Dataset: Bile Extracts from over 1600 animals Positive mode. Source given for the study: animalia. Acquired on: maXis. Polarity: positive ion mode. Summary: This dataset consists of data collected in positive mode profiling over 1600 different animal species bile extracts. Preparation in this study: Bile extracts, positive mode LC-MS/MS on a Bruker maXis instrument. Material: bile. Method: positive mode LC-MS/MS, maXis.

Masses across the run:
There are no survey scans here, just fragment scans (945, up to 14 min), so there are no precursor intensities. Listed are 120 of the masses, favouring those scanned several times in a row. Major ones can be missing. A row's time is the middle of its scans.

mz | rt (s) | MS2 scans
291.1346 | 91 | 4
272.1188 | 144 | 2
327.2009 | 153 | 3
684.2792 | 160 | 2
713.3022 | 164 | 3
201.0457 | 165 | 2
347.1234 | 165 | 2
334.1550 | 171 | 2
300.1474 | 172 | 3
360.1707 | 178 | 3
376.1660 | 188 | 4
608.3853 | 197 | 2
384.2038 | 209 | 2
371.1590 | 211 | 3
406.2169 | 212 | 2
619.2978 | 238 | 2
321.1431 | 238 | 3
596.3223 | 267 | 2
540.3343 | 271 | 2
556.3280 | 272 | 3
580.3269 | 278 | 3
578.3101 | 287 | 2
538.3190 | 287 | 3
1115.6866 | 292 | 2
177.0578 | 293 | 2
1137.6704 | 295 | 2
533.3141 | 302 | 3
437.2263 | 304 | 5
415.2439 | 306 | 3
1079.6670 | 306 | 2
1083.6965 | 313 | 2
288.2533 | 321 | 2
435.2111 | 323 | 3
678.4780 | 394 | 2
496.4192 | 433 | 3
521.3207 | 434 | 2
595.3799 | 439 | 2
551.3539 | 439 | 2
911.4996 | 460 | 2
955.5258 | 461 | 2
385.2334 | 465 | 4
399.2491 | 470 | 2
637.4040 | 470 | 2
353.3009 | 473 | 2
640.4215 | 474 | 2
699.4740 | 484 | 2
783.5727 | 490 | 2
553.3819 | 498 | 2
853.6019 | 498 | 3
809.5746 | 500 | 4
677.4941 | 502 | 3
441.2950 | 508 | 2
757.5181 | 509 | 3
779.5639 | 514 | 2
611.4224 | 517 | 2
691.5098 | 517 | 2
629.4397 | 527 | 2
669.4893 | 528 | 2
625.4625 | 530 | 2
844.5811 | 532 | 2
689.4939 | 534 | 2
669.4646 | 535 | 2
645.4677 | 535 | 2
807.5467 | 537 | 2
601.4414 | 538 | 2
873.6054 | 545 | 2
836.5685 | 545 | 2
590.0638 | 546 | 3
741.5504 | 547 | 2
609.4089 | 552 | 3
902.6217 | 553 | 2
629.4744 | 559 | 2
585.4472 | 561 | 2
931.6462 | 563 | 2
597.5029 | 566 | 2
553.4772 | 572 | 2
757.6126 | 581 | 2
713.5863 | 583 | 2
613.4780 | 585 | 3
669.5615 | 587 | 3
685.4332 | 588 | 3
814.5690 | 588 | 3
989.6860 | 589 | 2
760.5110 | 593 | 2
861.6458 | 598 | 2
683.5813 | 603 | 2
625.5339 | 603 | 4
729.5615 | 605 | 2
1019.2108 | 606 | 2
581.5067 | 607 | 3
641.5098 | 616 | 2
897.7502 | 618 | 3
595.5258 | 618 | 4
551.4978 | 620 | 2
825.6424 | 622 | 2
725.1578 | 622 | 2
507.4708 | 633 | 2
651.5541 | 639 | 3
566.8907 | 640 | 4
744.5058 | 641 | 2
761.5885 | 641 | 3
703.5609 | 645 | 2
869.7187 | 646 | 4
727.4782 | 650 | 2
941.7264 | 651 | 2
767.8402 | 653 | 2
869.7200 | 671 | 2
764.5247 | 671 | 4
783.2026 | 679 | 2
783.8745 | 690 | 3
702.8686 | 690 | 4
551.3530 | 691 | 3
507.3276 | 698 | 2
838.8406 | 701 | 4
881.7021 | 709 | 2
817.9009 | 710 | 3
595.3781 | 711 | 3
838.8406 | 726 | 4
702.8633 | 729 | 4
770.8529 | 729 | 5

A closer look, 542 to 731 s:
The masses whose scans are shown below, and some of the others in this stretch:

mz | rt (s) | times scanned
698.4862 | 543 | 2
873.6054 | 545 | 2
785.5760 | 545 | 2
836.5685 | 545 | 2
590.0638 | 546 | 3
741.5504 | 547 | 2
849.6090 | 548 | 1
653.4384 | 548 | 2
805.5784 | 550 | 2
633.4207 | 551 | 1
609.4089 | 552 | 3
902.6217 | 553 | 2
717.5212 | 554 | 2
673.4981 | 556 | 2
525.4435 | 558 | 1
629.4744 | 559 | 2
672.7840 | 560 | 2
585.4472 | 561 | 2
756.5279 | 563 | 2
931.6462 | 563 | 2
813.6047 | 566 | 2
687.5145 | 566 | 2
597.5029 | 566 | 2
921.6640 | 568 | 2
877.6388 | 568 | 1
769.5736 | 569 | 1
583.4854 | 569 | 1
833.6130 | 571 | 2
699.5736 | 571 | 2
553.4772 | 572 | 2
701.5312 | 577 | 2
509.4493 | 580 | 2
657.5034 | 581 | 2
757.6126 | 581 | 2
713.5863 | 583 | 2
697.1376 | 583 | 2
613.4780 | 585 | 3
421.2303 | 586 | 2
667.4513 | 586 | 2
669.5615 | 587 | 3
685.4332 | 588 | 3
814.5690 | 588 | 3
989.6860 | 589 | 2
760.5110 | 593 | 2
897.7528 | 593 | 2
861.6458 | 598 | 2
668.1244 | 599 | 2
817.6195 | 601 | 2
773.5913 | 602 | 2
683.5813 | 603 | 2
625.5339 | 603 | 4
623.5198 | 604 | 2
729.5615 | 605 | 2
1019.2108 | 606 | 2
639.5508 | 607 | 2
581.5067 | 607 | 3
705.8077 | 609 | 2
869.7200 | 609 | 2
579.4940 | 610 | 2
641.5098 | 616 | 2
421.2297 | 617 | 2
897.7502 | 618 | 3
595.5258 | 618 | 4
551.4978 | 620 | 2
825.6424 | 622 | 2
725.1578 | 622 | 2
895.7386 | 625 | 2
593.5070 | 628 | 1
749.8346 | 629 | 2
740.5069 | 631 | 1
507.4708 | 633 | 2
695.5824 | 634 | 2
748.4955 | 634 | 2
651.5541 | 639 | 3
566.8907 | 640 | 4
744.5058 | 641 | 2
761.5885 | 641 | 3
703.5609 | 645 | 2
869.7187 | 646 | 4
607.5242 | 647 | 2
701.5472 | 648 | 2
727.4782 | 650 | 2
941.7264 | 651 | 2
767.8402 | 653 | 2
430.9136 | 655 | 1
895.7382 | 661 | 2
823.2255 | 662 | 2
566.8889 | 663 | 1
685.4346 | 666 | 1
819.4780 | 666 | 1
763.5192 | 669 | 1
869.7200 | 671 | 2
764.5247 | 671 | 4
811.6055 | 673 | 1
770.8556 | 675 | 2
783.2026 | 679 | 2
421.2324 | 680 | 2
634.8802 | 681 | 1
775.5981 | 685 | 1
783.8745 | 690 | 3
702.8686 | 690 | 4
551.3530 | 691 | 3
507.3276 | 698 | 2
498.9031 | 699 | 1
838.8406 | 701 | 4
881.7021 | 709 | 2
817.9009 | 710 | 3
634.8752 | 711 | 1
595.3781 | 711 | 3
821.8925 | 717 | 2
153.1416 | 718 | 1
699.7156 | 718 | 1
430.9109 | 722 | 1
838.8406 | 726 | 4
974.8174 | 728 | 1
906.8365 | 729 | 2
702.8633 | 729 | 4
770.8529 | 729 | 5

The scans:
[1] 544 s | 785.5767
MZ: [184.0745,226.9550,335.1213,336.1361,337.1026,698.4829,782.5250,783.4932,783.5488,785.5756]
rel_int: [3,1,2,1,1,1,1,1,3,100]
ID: Tentative composition C43H82N2O8P+.

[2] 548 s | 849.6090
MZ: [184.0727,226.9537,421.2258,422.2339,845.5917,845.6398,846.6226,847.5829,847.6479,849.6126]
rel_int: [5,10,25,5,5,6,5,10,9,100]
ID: Tentative composition C48H86N2O8P+.

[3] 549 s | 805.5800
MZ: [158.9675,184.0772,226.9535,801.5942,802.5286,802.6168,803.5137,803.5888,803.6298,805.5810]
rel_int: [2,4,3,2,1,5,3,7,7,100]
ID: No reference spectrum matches. Formula: undetermined.

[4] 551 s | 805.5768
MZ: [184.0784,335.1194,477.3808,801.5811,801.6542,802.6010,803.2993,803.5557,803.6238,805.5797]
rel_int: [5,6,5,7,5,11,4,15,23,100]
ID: Tentative composition C47H82O8P+. Another ion of the same compound would help confirm this.

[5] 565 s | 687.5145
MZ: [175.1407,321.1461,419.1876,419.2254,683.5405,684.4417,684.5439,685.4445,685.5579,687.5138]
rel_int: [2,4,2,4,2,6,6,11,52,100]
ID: Tentative composition C40H72NaO7+. Another ion of the same compound would help confirm this.

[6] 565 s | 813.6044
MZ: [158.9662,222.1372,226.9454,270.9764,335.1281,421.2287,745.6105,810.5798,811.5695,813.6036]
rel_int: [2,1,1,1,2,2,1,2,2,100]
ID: Tentative composition C45H86N2O8P+. Another ion of the same compound would help confirm this. Confidence 0.71.

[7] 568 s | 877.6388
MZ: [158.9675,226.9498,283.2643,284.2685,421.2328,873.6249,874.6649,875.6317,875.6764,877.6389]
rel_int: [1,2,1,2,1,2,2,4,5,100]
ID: Tentative composition C50H90N2O8P+. Another ion of the same compound would help confirm this.

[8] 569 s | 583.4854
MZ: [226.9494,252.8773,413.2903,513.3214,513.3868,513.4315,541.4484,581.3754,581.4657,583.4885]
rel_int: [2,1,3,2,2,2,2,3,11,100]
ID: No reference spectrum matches. Formula: undetermined.

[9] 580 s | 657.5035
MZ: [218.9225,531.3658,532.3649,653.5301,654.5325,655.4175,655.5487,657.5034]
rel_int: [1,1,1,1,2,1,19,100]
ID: Tentative composition C39H70NaO6+. This scan alone may not settle the call.

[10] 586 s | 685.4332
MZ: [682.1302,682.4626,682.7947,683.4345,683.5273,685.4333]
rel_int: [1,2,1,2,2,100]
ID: Tentative composition C42H63NaO4P+. Another ion of the same compound would help confirm this.

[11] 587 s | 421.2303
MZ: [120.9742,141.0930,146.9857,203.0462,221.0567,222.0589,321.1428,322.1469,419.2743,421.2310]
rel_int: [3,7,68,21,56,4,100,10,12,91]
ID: The ion is C18H39NaO7P+.

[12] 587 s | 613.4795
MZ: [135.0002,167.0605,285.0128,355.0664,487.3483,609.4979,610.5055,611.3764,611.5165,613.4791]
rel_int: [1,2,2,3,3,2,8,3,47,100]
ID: Tentative composition C37H66NaO5+. Another ion of the same compound would help confirm this.

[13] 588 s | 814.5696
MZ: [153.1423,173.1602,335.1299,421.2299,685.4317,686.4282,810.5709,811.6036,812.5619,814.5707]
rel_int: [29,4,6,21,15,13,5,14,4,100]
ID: Tentative composition C48H81NO7P+. Another ion of the same compound would help confirm this.

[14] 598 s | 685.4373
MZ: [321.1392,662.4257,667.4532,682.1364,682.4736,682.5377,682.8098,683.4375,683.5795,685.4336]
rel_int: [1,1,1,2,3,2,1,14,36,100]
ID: Tentative composition C42H63NaO4P+. Another ion of the same compound would help confirm this.

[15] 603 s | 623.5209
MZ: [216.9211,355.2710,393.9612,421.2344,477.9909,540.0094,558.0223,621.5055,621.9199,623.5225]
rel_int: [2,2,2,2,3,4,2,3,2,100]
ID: Tentative composition C38H71O6+. This scan alone may not settle the call.

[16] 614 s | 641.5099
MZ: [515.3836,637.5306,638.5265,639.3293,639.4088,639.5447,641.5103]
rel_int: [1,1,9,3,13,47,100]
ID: Likely inorganic or metal-containing ion. Confidence 0.80.

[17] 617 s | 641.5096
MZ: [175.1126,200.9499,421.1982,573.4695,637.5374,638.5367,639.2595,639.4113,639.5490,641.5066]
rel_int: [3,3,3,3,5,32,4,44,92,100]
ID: Likely inorganic or metal-containing ion. Confidence 0.80.

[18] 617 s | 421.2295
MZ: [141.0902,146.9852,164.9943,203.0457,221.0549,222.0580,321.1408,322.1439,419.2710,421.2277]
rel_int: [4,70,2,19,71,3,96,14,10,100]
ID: The ion is C18H39NaO7P+. Confidence 1.00. Likely class: Organic phosphoric acids and derivatives.
Assigned peaks: 141.0902 C8H13O2+; 146.9852 C4H4O4P+; 321.1408 C12H27NaO6P+; 421.2277 C18H39NaO7P+ (precursor)

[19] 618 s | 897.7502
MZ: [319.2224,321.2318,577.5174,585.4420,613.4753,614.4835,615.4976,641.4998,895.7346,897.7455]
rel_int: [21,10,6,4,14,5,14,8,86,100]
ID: Tentative composition C55H102NaO7+.

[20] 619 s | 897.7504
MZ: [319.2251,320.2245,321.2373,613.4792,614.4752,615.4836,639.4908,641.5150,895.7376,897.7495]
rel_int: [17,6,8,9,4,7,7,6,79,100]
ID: Tentative composition C55H102NaO7+.

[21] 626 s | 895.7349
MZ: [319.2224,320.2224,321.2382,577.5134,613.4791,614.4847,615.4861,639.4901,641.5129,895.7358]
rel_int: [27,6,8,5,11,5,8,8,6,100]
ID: Tentative composition C55H100NaO7+.
Assigned peaks: 319.2224 C18H32NaO3+; 321.2382 C18H34NaO3+; 639.4901 C39H68NaO5+; 895.7358 C55H100NaO7+ (precursor)

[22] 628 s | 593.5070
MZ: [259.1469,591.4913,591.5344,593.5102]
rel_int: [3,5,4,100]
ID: Tentative composition C37H69O5+. This scan alone may not settle the call.

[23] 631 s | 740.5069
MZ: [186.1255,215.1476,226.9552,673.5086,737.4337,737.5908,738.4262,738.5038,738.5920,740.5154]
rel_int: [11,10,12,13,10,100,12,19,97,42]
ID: Tentative composition C39H74NNaO8P+. The selected precursor is its M+2 isotope peak.

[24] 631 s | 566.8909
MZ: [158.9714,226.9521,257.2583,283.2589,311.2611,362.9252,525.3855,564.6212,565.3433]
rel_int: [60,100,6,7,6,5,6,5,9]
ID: Likely salt cluster ion. This scan alone may not settle the call. Confidence 0.80.

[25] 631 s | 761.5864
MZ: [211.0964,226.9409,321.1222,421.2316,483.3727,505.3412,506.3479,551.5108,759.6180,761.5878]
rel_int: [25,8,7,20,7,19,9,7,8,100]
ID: Tentative composition C42H83NO8P+. The selected precursor is its M+1 isotope peak.

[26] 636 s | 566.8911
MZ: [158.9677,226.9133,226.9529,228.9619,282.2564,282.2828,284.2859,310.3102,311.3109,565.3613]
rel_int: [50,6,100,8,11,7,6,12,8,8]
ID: Likely salt cluster ion. Confidence 0.57.

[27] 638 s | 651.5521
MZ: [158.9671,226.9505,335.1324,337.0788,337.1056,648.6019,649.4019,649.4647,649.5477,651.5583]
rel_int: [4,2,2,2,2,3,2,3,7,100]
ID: Tentative composition C40H75O6+. This scan alone may not settle the call.

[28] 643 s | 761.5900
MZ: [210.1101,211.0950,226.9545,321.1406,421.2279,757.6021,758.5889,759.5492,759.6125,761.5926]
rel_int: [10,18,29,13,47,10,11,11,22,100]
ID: Tentative composition C42H83NO8P+. The selected precursor is its M+1 isotope peak.

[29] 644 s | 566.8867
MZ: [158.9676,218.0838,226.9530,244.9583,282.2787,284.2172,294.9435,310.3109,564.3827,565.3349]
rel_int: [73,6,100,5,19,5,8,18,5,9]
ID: Likely salt cluster ion. Confidence 0.80.

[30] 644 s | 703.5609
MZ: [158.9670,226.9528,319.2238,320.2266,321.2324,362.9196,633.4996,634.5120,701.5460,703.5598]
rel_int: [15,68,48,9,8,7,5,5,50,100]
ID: Tentative composition C45H76NaO4+. Another ion of the same compound would help confirm this.

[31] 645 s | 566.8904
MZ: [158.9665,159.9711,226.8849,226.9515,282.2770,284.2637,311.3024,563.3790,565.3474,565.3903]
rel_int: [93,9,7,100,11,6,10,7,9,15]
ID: Likely salt cluster ion. Confidence 0.86.

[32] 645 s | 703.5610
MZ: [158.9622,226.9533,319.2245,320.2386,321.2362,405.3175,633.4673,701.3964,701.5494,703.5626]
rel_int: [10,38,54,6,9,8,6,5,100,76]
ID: Tentative composition C45H76NaO4+. Another ion of the same compound would help confirm this.

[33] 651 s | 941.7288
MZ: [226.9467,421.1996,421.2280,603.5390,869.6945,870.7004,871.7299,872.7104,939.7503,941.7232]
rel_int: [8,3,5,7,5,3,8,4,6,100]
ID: Tentative composition C53H102N2O9P+. Confidence 0.58.
Assigned peaks: 870.7004 C50H97NO8P+; 872.7104 C50H99NO8P+; 941.7232 C53H102N2O9P+ (precursor)

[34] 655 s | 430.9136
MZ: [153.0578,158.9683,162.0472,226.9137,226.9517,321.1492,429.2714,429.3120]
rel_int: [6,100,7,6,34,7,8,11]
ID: Likely salt cluster ion. Confidence 0.95.

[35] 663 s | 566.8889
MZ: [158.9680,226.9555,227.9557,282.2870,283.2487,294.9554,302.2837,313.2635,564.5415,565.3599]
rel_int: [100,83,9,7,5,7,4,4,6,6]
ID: Likely salt cluster ion. Confidence 0.80.

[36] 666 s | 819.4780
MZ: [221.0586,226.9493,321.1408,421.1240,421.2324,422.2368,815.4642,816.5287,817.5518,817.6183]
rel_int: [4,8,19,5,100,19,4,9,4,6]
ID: Tentative composition C36H78NaO14P2+. Confidence 0.74.

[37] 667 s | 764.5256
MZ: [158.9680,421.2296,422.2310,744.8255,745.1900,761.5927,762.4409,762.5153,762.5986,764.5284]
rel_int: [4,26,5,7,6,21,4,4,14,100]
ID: Tentative composition C43H75NO8P+. This scan alone may not settle the call.

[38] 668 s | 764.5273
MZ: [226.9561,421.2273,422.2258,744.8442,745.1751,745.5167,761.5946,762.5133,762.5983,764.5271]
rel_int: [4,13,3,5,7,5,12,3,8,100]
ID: Tentative composition C43H75NO8P+. This scan alone may not settle the call.

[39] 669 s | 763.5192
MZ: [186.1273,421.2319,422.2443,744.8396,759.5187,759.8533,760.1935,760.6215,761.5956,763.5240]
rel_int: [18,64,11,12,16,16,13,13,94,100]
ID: Tentative composition C44H76O8P+. Another ion of the same compound would help confirm this.

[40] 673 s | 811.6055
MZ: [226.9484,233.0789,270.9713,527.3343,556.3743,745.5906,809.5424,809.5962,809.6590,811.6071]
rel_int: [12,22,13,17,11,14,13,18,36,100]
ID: Tentative composition C44H86NNaO8P+. The selected precursor is its M+1 isotope peak.

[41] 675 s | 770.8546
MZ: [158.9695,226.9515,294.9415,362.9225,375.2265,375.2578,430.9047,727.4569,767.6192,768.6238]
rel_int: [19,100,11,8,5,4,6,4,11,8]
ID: Likely salt cluster ion. Confidence 0.90.

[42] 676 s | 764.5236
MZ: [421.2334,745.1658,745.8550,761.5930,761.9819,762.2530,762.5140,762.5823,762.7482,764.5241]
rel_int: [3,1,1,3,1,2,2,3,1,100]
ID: Tentative composition C43H75NO8P+. This scan alone may not settle the call.

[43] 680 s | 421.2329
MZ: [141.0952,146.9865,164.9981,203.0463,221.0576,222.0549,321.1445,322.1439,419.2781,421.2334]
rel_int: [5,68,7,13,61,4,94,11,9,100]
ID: The ion is C18H39NaO7P+. Confidence 1.00. Likely class: Organic phosphoric acids and derivatives.
Assigned peaks: 321.1445 C12H27NaO6P+; 421.2334 C18H39NaO7P+ (precursor)

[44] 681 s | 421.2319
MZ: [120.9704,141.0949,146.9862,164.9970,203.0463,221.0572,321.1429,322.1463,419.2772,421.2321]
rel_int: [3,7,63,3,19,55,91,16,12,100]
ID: The ion is C18H39NaO7P+. Confidence 1.00. Likely class: Organic phosphoric acids and derivatives.
Assigned peaks: 321.1429 C12H27NaO6P+; 421.2321 C18H39NaO7P+ (precursor)

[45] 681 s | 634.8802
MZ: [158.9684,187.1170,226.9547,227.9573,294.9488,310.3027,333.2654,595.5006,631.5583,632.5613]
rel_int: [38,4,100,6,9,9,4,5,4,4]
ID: Likely salt cluster ion. Confidence 0.80.

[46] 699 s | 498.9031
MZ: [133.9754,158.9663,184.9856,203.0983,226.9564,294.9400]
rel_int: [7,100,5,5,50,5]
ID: Likely salt cluster ion. Confidence 0.80.

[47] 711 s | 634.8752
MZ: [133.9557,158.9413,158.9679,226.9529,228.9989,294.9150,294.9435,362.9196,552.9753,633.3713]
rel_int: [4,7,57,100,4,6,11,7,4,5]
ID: Likely salt cluster ion. Confidence 0.80.

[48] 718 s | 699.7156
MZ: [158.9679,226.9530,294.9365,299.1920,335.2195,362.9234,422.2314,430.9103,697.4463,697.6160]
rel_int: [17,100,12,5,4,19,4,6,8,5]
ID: Likely inorganic or metal-containing ion. Confidence 0.80.

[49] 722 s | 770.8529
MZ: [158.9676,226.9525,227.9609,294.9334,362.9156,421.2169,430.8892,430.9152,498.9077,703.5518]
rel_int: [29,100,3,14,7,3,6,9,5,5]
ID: Likely salt cluster ion. Confidence 0.90.

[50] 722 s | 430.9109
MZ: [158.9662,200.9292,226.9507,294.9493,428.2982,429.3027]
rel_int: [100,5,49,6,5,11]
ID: Likely salt cluster ion. Confidence 0.95.

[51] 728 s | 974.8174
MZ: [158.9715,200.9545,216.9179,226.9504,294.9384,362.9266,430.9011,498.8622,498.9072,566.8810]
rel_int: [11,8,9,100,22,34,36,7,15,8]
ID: Tentative composition C63H108NO6+. This scan alone may not settle the call. Much of the strong signal is not assigned to this ion.

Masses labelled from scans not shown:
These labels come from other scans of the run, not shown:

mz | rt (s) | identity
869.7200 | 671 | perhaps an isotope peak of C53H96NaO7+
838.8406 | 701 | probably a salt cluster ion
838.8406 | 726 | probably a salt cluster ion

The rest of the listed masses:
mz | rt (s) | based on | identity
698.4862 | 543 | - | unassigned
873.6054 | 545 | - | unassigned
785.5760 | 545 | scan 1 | tentatively C43H82N2O8P+
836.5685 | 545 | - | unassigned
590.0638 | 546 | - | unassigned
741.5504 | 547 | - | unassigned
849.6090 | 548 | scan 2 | tentatively C48H86N2O8P+
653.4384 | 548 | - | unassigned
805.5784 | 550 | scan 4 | tentatively C47H82O8P+
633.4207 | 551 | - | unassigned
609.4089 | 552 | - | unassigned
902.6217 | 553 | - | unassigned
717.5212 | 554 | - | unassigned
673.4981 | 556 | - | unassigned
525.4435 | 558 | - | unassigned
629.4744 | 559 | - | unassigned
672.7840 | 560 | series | probably an ethoxylated polymer, one of a series 44.026 Da apart in neutral mass
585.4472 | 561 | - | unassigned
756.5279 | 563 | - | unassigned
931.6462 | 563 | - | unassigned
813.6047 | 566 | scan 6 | tentatively C45H86N2O8P+
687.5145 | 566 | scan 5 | tentatively C40H72NaO7+
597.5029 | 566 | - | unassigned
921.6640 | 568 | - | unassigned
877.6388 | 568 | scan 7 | tentatively C50H90N2O8P+
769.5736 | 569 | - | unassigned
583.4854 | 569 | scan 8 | unassigned
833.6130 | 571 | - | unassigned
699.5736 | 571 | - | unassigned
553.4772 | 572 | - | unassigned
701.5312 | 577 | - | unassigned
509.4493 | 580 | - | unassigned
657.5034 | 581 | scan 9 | tentatively C39H70NaO6+
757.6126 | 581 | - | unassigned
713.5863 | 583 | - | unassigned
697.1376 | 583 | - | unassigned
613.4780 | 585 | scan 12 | tentatively C37H66NaO5+
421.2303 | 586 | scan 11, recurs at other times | probably C18H39NaO7P+ (perhaps background, or a peak's tail)
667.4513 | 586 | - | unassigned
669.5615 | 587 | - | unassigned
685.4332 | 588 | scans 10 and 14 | tentatively C42H63NaO4P+
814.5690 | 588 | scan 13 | tentatively C48H81NO7P+
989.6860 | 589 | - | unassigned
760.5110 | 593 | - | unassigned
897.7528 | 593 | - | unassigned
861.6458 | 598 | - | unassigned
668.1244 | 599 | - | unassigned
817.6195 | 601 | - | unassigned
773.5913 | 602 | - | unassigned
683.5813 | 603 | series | probably an ethoxylated polymer, one of a series 44.026 Da apart in neutral mass
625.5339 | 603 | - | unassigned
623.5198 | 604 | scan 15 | tentatively C38H71O6+
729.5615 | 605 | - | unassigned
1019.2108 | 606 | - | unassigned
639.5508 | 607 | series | probably an ethoxylated polymer, one of a series 44.026 Da apart in neutral mass
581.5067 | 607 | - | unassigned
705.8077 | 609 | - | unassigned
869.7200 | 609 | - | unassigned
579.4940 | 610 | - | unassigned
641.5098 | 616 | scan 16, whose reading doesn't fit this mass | unassigned
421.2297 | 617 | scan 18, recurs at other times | C18H39NaO7P+ (perhaps background, or a peak's tail)
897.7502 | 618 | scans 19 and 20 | tentatively C55H102NaO7+
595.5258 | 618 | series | probably an ethoxylated polymer, one of a series 44.026 Da apart in neutral mass
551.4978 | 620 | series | probably an ethoxylated polymer, one of a series 44.026 Da apart in neutral mass
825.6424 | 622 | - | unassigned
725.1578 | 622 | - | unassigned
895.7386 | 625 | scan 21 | tentatively C55H100NaO7+
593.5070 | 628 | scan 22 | tentatively C37H69O5+
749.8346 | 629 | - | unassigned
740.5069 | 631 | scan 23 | perhaps an isotope peak of C39H74NNaO8P+
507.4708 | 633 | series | probably an ethoxylated polymer, one of a series 44.026 Da apart in neutral mass
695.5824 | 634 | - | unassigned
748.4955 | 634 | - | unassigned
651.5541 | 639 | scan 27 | tentatively C40H75O6+
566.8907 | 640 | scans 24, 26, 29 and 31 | probably a salt cluster ion
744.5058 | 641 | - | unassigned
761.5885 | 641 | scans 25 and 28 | perhaps an isotope peak of C42H83NO8P+
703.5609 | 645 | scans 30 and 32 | tentatively C45H76NaO4+
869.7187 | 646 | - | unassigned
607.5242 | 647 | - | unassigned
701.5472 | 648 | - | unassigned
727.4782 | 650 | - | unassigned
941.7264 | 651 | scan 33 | tentatively C53H102N2O9P+
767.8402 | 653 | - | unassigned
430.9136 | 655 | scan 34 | probably a salt cluster ion
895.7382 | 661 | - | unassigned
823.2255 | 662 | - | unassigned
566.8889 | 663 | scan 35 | probably a salt cluster ion
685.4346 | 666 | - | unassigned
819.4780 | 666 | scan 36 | tentatively C36H78NaO14P2+
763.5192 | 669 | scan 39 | tentatively C44H76O8P+
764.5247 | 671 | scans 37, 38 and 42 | tentatively C43H75NO8P+
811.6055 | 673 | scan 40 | perhaps an isotope peak of C44H86NNaO8P+
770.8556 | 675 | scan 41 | probably a salt cluster ion
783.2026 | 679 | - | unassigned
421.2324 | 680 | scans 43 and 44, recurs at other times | C18H39NaO7P+ (perhaps background, or a peak's tail)
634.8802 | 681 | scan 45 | probably a salt cluster ion
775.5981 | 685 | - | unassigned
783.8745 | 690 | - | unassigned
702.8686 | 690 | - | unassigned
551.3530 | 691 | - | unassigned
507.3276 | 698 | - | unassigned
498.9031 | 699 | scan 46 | probably a salt cluster ion
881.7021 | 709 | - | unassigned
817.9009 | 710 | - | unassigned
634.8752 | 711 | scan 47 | probably a salt cluster ion
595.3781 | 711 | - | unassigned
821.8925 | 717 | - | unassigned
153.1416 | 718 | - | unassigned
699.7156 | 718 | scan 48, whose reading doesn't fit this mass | unassigned
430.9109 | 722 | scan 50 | probably a salt cluster ion
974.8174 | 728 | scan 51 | tentatively C63H108NO6+ (the spectrum may be mixed)
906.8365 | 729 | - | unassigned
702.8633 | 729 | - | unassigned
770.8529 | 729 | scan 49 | probably a salt cluster ion